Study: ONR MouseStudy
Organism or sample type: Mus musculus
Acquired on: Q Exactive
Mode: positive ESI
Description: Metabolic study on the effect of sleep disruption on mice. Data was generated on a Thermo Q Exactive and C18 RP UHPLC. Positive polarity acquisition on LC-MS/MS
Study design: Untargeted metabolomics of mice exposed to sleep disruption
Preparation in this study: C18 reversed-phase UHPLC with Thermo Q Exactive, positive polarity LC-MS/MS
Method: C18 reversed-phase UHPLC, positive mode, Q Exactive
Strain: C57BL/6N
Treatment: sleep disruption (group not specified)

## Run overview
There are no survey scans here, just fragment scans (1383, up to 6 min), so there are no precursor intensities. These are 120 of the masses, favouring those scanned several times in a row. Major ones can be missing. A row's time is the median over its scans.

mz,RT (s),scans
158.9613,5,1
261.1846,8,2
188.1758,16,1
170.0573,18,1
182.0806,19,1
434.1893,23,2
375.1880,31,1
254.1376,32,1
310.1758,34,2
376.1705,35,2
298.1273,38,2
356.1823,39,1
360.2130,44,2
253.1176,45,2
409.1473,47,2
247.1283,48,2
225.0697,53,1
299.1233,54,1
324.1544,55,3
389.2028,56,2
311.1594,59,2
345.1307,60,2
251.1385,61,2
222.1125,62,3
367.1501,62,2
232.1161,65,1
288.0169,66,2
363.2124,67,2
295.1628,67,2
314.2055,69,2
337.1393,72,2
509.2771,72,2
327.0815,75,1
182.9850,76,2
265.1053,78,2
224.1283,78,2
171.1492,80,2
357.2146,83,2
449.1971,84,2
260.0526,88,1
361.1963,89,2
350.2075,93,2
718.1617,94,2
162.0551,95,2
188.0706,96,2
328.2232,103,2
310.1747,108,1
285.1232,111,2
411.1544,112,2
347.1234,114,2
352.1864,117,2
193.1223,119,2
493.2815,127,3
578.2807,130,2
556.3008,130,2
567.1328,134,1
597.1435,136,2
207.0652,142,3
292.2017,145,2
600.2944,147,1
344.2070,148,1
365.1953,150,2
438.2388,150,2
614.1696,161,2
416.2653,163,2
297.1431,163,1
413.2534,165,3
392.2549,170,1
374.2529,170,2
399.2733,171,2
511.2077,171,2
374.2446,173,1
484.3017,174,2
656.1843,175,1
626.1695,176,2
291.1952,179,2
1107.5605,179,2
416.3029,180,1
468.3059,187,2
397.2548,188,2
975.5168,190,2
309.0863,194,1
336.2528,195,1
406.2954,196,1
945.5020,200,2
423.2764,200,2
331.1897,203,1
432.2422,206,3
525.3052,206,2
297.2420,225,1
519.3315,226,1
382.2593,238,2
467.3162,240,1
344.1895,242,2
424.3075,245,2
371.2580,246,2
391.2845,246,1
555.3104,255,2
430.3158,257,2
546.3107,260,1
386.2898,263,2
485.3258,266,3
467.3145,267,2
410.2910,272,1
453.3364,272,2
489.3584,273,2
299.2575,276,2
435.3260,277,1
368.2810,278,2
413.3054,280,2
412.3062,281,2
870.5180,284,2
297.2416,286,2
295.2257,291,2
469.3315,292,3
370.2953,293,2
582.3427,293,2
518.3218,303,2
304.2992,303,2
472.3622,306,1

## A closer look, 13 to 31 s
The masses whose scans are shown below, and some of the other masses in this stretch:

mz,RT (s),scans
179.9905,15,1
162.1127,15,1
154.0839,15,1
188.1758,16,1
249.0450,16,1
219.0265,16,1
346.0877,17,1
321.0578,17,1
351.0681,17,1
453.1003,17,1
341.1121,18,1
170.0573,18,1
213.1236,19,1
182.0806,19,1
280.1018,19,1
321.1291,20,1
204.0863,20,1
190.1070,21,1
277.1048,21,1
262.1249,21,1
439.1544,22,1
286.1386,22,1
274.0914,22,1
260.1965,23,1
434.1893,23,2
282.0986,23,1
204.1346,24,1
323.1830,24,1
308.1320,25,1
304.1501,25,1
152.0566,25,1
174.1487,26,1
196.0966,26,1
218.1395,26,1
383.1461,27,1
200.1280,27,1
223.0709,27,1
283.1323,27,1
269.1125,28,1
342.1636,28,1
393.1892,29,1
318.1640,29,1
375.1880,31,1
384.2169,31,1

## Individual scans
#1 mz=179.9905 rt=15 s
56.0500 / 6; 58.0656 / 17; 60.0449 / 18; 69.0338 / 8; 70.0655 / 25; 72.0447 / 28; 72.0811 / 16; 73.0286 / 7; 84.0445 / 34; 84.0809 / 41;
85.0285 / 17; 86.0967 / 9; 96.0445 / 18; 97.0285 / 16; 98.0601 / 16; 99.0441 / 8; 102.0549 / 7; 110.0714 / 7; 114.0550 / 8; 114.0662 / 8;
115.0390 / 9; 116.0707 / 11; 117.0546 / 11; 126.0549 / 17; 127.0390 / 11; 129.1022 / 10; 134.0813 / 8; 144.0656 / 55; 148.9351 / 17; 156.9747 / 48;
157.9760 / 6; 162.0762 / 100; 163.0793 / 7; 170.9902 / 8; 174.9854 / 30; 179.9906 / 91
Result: Ion formula probably C5H3NNaO5+. May be an in-source fragment. Much of the strong signal is not assigned to this ion.

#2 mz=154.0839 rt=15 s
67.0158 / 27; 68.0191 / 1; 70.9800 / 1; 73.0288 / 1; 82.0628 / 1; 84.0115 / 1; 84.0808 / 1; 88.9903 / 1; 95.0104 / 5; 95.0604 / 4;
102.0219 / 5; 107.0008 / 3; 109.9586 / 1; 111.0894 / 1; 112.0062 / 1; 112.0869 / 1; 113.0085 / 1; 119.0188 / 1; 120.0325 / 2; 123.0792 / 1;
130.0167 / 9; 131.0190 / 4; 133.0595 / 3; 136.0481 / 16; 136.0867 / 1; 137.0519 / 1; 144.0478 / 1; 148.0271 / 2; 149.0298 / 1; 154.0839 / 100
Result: Ion formula probably C6H13NNaO2+.

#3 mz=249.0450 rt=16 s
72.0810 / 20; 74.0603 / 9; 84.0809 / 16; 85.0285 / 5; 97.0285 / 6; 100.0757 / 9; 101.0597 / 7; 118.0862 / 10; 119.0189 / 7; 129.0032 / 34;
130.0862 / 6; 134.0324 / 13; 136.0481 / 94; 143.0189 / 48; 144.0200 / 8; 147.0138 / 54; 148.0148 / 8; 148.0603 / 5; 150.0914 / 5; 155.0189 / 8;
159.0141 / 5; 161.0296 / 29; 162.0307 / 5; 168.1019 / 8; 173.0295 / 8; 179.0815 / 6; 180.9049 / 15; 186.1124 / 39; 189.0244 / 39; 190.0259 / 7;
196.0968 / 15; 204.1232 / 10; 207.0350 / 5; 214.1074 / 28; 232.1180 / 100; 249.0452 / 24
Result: Precursor loses C2H4O2 to 189.0244. No formula scored well. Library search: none.

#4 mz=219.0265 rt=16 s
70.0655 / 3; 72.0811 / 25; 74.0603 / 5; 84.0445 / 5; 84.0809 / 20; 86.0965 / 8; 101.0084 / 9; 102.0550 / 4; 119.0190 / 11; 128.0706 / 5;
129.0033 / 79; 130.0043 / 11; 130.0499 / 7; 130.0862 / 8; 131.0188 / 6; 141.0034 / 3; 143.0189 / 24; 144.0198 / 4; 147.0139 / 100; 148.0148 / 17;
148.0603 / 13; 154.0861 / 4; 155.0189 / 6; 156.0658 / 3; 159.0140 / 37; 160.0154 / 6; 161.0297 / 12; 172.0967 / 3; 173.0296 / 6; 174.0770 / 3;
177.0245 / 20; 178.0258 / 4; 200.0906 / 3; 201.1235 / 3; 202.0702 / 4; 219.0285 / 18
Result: By mass alone: 130.0499 C5H8NO3+, 74.0603 C3H8NO+. No formula scored well. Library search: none.

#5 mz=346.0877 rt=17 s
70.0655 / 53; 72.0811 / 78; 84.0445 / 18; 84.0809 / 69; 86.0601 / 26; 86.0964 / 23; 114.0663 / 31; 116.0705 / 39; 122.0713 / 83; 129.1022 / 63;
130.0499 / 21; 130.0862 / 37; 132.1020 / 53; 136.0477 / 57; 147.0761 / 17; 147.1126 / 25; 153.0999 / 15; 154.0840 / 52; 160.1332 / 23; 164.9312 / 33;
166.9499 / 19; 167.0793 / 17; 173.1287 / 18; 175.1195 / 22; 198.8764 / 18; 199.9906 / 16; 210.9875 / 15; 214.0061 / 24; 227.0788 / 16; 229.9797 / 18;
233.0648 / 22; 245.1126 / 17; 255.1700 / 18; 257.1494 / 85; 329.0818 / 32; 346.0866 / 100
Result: By mass alone: 147.0761 C5H11N2O3+, 132.1020 C6H14NO2+, 130.0499 C5H8NO3+, 122.0713 C6H8N3+, 116.0705 C5H10NO2+, 86.0964 C5H12N+, 86.0601 C4H8NO+, 84.0809 C5H10N+, 84.0445 C4H6NO+, 72.0811 C4H10N+, 70.0655 C4H8N+. No formula scored well. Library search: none.

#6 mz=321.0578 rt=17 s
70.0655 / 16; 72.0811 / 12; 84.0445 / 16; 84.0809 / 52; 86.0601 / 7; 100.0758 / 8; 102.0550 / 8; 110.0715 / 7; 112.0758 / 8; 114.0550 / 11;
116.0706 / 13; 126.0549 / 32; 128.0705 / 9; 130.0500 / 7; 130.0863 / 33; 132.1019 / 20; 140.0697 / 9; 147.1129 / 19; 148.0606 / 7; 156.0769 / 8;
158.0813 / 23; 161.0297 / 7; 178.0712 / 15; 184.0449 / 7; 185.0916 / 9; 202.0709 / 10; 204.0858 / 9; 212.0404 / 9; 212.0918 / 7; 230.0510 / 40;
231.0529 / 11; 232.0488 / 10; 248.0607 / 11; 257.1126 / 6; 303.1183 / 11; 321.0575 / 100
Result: By mass alone: 158.0813 C7H12NO3+, 130.0863 C6H12NO2+, 130.0500 C5H8NO3+, 116.0706 C5H10NO2+, 114.0550 C5H8NO2+, 112.0758 C6H10NO+, 102.0550 C4H8NO2+, 100.0758 C5H10NO+, 86.0601 C4H8NO+, 84.0809 C5H10N+, 84.0445 C4H6NO+, 72.0811 C4H10N+, 70.0655 C4H8N+. No formula scored well. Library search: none.

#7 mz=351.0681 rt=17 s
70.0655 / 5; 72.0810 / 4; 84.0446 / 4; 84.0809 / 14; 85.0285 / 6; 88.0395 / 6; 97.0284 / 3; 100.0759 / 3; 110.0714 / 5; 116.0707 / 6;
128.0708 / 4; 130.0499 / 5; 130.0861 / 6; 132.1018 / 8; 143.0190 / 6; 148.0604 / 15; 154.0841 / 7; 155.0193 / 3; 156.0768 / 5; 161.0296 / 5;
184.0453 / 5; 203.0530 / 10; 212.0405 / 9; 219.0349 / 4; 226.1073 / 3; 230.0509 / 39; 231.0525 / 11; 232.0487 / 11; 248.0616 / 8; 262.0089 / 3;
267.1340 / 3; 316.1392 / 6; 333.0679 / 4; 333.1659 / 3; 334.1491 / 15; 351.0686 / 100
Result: By mass alone: 156.0768 C6H10N3O2+, 130.0499 C5H8NO3+, 128.0708 C6H10NO2+, 116.0707 C5H10NO2+, 110.0714 C5H8N3+, 100.0759 C5H10NO+, 88.0395 C3H6NO2+, 85.0285 C4H5O2+, 84.0809 C5H10N+, 84.0446 C4H6NO+, 72.0810 C4H10N+, 70.0655 C4H8N+. No formula scored well. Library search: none.

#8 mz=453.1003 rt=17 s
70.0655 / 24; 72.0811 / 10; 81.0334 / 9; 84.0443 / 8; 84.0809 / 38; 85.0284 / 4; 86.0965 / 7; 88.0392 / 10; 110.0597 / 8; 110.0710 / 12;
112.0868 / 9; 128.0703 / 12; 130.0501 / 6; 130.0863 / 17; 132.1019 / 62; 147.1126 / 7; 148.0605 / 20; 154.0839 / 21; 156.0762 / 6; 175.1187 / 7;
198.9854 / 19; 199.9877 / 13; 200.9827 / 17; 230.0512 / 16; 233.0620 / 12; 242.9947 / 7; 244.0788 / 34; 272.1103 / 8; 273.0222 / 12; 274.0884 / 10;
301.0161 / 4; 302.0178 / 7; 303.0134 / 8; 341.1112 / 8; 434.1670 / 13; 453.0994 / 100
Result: [2M+Na]+ of C5H14NO6P; a weak lead is glycerol-3-phosphoethanolamine, NCCOP(=O)(O)OCC(O)CO or something close to it. Another ion of the same compound would help confirm this.
Assigned peaks: m/z 70.0655 C4H8N+ | m/z 72.0811 C4H10N+ | m/z 81.0334 C5H5O+ | m/z 84.0443 C4H6NO+ | m/z 84.0809 C5H10N+ | m/z 85.0284 C4H5O2+ | m/z 86.0965 C5H12N+ | m/z 88.0392 C3H6NO2+ | m/z 110.0597 C6H8NO+ | m/z 128.0703 C6H10NO2+ | m/z 130.0501 C5H8NO3+ | m/z 130.0863 C6H12NO2+ | m/z 132.1019 C6H14NO2+ | m/z 147.1126 C6H15N2O2+ | m/z 148.0605 C5H10NO4+ | m/z 230.0512 C5H12NO9+ | m/z 233.0620 C4H13N2O9+ | m/z 303.0134 C4H14N2NaO8P2+ | m/z 341.1112 C9H27O9P2+ | m/z 453.0994 C10H28N2NaO12P2+ precursor

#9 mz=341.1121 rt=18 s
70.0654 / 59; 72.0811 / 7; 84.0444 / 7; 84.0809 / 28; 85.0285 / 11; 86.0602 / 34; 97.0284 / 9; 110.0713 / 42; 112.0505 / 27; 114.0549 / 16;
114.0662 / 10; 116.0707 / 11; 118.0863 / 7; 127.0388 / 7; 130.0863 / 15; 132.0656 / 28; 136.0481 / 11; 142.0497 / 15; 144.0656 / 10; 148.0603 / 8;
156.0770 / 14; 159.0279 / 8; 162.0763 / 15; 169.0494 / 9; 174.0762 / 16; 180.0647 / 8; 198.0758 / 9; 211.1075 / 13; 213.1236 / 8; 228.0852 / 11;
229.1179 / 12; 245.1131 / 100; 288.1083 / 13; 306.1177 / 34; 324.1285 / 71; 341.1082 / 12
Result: By mass alone: 144.0656 C6H10NO3+, 142.0497 C6H8NO3+, 132.0656 C5H10NO3+, 130.0863 C6H12NO2+, 118.0863 C5H12NO2+, 116.0707 C5H10NO2+, 114.0662 C4H8N3O+, 114.0549 C5H8NO2+, 112.0505 C4H6N3O+, 110.0713 C5H8N3+, 86.0602 C4H8NO+, 85.0285 C4H5O2+, 84.0809 C5H10N+, 84.0444 C4H6NO+, 72.0811 C4H10N+, 70.0654 C4H8N+. No formula scored well. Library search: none.

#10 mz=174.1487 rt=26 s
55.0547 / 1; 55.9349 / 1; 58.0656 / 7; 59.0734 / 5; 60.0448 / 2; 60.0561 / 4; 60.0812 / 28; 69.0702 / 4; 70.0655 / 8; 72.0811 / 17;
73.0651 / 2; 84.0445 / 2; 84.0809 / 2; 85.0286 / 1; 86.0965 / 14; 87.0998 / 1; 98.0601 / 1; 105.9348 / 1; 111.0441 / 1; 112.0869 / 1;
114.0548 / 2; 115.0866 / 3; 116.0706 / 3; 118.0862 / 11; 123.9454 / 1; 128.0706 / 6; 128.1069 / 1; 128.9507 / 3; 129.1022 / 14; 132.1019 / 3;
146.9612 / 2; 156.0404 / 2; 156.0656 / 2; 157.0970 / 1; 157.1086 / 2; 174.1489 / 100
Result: The ion is C9H20NO2+.
Assigned peaks: m/z 58.0656 C3H8N+ | m/z 60.0448 C2H6NO+ | m/z 60.0812 C3H10N+ | m/z 69.0702 C5H9+ | m/z 70.0655 C4H8N+ | m/z 72.0811 C4H10N+ | m/z 73.0651 C4H9O+ | m/z 84.0445 C4H6NO+ | m/z 84.0809 C5H10N+ (C4H10O2 lost) | m/z 86.0965 C5H12N+ (C4H8O2 lost) | m/z 116.0706 C5H10NO2+ (C4H10 lost) | m/z 118.0862 C5H12NO2+ (C4H8 lost) | m/z 128.1069 C7H14NO+ (C2H6O lost) | m/z 132.1019 C6H14NO2+ (C3H6 lost) | m/z 174.1489 C9H20NO2+ precursor

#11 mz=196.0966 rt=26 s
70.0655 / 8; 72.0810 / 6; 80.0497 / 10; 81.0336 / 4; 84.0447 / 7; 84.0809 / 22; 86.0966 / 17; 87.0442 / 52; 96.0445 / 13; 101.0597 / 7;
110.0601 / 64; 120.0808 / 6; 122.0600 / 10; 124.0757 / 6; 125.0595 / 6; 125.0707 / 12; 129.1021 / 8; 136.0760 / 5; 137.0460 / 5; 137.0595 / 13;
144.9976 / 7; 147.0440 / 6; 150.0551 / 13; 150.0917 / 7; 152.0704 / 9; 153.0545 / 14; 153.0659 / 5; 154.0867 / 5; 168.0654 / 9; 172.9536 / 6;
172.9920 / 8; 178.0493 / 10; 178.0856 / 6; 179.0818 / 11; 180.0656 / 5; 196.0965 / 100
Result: The ion is C10H14NO3+.
Assigned peaks: m/z 70.0655 C4H8N+ | m/z 72.0810 C4H10N+ | m/z 80.0497 C5H6N+ | m/z 81.0336 C5H5O+ | m/z 84.0447 C4H6NO+ | m/z 84.0809 C5H10N+ | m/z 87.0442 C4H7O2+ | m/z 96.0445 C5H6NO+ | m/z 101.0597 C5H9O2+ (C5H5NO lost) | m/z 110.0601 C6H8NO+ (C4H6O2 lost) | m/z 120.0808 C8H10N+ (C2H4O3 lost) | m/z 122.0600 C7H8NO+ (C3H6O2 lost) | m/z 124.0757 C7H10NO+ (C3H4O2 lost) | m/z 125.0595 C7H9O2+ (C3H5NO lost) | m/z 136.0760 C8H10NO+ (C2H4O2 lost) | m/z 137.0595 C8H9O2+ (C2H5NO lost) | m/z 147.0440 C9H7O2+ | m/z 150.0551 C8H8NO2+ (C2H6O lost) | m/z 150.0917 C9H12NO+ (CH2O2 lost) | m/z 152.0704 C8H10NO2+ (C2H4O lost) | m/z 153.0545 C8H9O3+ (C2H5N lost) | m/z 154.0867 C8H12NO2+ (C2H2O lost) | m/z 168.0654 C8H10NO3+ (C2H4 lost) | m/z 178.0856 C10H12NO2+ (H2O lost) | m/z 180.0656 C9H10NO3+ (CH4 lost) | m/z 196.0965 C10H14NO3+ precursor

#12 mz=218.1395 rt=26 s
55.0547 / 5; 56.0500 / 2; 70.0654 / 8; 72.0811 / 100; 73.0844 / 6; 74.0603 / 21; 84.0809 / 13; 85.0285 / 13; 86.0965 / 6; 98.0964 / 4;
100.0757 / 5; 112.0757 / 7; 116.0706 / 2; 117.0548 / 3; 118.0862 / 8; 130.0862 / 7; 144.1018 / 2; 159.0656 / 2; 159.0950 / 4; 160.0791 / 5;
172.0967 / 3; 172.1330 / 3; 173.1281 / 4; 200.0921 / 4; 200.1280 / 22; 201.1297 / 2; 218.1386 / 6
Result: The ion is C10H20NO4+. Class: Carboxylic acids and derivatives.
Assigned peaks: m/z 55.0547 C4H7+ | m/z 70.0654 C4H8N+ | m/z 72.0811 C4H10N+ | m/z 74.0603 C3H8NO+ | m/z 84.0809 C5H10N+ | m/z 85.0285 C4H5O2+ | m/z 86.0965 C5H12N+ | m/z 98.0964 C6H12N+ | m/z 100.0757 C5H10NO+ | m/z 112.0757 C6H10NO+ | m/z 118.0862 C5H12NO2+ | m/z 130.0862 C6H12NO2+ (C4H8O2 lost) | m/z 200.1280 C10H18NO3+ (H2O lost) | m/z 218.1386 C10H20NO4+ precursor

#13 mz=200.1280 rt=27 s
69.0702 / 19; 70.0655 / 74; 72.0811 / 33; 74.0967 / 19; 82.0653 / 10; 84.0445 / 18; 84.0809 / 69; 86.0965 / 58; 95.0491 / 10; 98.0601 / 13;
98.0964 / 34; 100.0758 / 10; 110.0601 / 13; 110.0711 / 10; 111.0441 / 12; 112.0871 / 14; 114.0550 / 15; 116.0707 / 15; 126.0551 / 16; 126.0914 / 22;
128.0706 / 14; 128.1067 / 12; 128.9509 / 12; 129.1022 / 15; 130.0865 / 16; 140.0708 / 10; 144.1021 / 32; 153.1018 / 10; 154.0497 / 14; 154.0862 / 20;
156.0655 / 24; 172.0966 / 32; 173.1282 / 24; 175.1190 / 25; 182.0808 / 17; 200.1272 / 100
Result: The ion is C10H18NO3+.
Assigned peaks: m/z 69.0702 C5H9+ | m/z 70.0655 C4H8N+ | m/z 72.0811 C4H10N+ | m/z 74.0967 C4H12N+ | m/z 82.0653 C5H8N+ | m/z 84.0445 C4H6NO+ | m/z 84.0809 C5H10N+ | m/z 86.0965 C5H12N+ | m/z 95.0491 C6H7O+ | m/z 98.0601 C5H8NO+ | m/z 98.0964 C6H12N+ | m/z 100.0758 C5H10NO+ | m/z 110.0601 C6H8NO+ (C4H10O2 lost) | m/z 111.0441 C6H7O2+ (C4H11NO lost) | m/z 114.0550 C5H8NO2+ (C5H10O lost) | m/z 116.0707 C5H10NO2+ (C5H8O lost) | m/z 126.0551 C6H8NO2+ (C4H10O lost) | m/z 126.0914 C7H12NO+ (C3H6O2 lost) | m/z 128.0706 C6H10NO2+ (C4H8O lost) | m/z 128.1067 C7H14NO+ (C3H4O2 lost) | m/z 130.0865 C6H12NO2+ (C4H6O lost) | m/z 140.0708 C7H10NO2+ (C3H8O lost) | m/z 144.1021 C7H14NO2+ (C3H4O lost) | m/z 154.0862 C8H12NO2+ (C2H6O lost) | m/z 156.0655 C7H10NO3+ (C3H8 lost) | m/z 172.0966 C8H14NO3+ (C2H4 lost) | m/z 200.1272 C10H18NO3+ precursor

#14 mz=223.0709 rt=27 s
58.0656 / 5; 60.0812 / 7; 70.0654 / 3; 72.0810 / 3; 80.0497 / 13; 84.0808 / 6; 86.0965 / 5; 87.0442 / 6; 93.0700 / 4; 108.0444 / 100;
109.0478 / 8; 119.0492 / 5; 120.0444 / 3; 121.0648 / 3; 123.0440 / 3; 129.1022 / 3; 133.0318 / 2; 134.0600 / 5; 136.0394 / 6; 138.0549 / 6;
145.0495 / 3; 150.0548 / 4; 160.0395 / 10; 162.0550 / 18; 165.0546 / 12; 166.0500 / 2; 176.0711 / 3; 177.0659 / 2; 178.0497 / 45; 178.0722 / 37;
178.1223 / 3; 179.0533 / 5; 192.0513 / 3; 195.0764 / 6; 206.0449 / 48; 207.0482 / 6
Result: The ion is C10H11N2O4+.
Assigned peaks: m/z 80.0497 C5H6N+ | m/z 87.0442 C4H7O2+ | m/z 93.0700 C7H9+ | m/z 108.0444 C6H6NO+ | m/z 119.0492 C8H7O+ | m/z 134.0600 C8H8NO+ (C2H3NO3 lost) | m/z 136.0394 C7H6NO2+ (C3H5NO2 lost) | m/z 138.0549 C7H8NO2+ (C3H3NO2 lost) | m/z 150.0548 C8H8NO2+ (C2H3NO2 lost) | m/z 160.0395 C9H6NO2+ (CH5NO2 lost) | m/z 162.0550 C9H8NO2+ (CH3NO2 lost) | m/z 165.0546 C9H9O3+ (CH2N2O lost) | m/z 178.0497 C9H8NO3+ (CH3NO lost) | m/z 195.0764 C9H11N2O3+ (CO lost) | m/z 206.0449 C10H8NO4+ (NH3 lost)

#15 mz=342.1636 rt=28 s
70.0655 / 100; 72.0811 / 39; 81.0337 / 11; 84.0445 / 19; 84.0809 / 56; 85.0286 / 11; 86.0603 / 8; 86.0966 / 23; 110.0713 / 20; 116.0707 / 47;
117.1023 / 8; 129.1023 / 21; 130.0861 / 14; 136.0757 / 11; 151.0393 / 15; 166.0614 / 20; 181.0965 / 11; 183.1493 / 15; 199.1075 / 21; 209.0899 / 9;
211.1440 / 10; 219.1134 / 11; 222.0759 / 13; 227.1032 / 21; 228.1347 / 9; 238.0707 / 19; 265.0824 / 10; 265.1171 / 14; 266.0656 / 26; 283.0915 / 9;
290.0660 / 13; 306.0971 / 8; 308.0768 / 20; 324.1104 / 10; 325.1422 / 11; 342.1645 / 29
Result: Ion C15H24N3O6+, likely [M+H]+ of C15H23N3O6; structure open.
Candidates for C15H23N3O6 [M+H]+, with the chance of each: 10% Glu-Pro-Pro, NC(CCC(=O)O)C(=O)N1CCCC1C(=O)N1CCCC1C(=O)O | 90% none of these
Assigned peaks: m/z 70.0655 C4H8N+ | m/z 72.0811 C4H10N+ | m/z 81.0337 C5H5O+ | m/z 84.0445 C4H6NO+ | m/z 84.0809 C5H10N+ | m/z 85.0286 C4H5O2+ | m/z 86.0603 C4H8NO+ | m/z 86.0966 C5H12N+ | m/z 110.0713 C5H8N3+ | m/z 116.0707 C5H10NO2+ | m/z 117.1023 C5H13N2O+ | m/z 129.1023 C6H13N2O+ | m/z 130.0861 C6H12NO2+ | m/z 136.0757 C8H10NO+ | m/z 151.0393 C8H7O3+ | m/z 166.0614 C7H8N3O2+ | m/z 181.0965 C9H13N2O2+ | m/z 183.1493 C10H19N2O+ | m/z 199.1075 C9H15N2O3+ | m/z 211.1440 C11H19N2O2+ | m/z 219.1134 C12H15N2O2+ | m/z 222.0759 C11H12NO4+ | m/z 227.1032 C10H15N2O4+ | m/z 228.1347 C10H18N3O3+ | m/z 238.0707 C11H12NO5+ | m/z 265.0824 C12H13N2O5+ | m/z 265.1171 C13H17N2O4+ (C2H7NO2 lost) | m/z 283.0915 C12H15N2O6+ (C3H9N lost) | m/z 342.1645 C15H24N3O6+ precursor

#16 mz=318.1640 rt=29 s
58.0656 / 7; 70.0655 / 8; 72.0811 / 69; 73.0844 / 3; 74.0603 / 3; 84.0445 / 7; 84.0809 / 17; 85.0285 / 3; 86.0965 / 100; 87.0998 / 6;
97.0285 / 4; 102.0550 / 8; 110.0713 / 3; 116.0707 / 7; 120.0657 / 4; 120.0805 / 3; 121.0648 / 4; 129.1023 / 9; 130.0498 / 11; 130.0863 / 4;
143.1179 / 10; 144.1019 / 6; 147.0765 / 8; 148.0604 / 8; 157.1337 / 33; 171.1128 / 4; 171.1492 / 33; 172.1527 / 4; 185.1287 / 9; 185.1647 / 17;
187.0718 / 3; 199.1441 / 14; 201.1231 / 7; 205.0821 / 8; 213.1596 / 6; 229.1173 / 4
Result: Ion C13H24N3O6+, likely [M+H]+ of C13H23N3O6; structure open.
Assigned peaks: m/z 58.0656 C3H8N+ | m/z 70.0655 C4H8N+ | m/z 72.0811 C4H10N+ | m/z 84.0445 C4H6NO+ | m/z 84.0809 C5H10N+ | m/z 86.0965 C5H12N+ | m/z 102.0550 C4H8NO2+ | m/z 116.0707 C5H10NO2+ | m/z 129.1023 C6H13N2O+ | m/z 130.0498 C5H8NO3+ | m/z 130.0863 C6H12NO2+ | m/z 143.1179 C7H15N2O+ | m/z 144.1019 C7H14NO2+ | m/z 147.0765 C5H11N2O3+ | m/z 148.0604 C5H10NO4+ | m/z 157.1337 C8H17N2O+ | m/z 171.1492 C9H19N2O+ | m/z 185.1287 C9H17N2O2+ | m/z 185.1647 C10H21N2O+ | m/z 199.1441 C10H19N2O2+ | m/z 201.1231 C9H17N2O3+ | m/z 205.0821 C7H13N2O5+ | m/z 213.1596 C11H21N2O2+ | m/z 229.1173 C10H17N2O4+ (C3H7NO2 lost)

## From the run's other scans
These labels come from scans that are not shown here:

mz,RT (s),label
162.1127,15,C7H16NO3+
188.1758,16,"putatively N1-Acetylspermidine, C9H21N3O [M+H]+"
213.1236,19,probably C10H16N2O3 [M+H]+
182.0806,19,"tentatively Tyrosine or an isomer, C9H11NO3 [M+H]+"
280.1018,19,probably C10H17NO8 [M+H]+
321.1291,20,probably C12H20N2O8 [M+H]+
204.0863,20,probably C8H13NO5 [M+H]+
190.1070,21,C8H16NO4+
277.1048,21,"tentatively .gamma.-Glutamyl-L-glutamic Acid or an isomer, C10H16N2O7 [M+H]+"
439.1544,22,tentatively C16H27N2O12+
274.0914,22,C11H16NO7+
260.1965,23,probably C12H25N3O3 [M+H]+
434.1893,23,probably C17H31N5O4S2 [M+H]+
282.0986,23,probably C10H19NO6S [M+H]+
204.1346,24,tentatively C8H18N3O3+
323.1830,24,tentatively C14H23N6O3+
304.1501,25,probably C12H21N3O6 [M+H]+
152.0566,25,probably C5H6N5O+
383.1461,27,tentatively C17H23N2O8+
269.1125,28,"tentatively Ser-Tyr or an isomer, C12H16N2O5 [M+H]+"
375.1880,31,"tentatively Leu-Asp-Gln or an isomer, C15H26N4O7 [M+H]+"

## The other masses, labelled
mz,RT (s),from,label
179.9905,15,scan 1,tentatively C5H3NNaO5+ (the spectrum may be mixed)
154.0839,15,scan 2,tentatively C6H13NNaO2+
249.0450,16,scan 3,unknown
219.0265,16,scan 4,unknown
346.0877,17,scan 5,unknown
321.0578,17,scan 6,unknown
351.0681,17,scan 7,unknown
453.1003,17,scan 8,"tentatively glycerol-3-phosphoethanolamine or an isomer, C5H14NO6P [2M+Na]+"
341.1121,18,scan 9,unknown
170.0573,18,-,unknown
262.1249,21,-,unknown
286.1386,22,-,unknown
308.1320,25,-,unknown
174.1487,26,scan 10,C9H20NO2+
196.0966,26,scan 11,C10H14NO3+
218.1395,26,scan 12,C10H20NO4+
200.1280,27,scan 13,C10H18NO3+
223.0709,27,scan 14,C10H11N2O4+
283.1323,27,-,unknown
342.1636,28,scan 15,probably C15H23N3O6 [M+H]+
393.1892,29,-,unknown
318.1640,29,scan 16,probably C13H23N3O6 [M+H]+
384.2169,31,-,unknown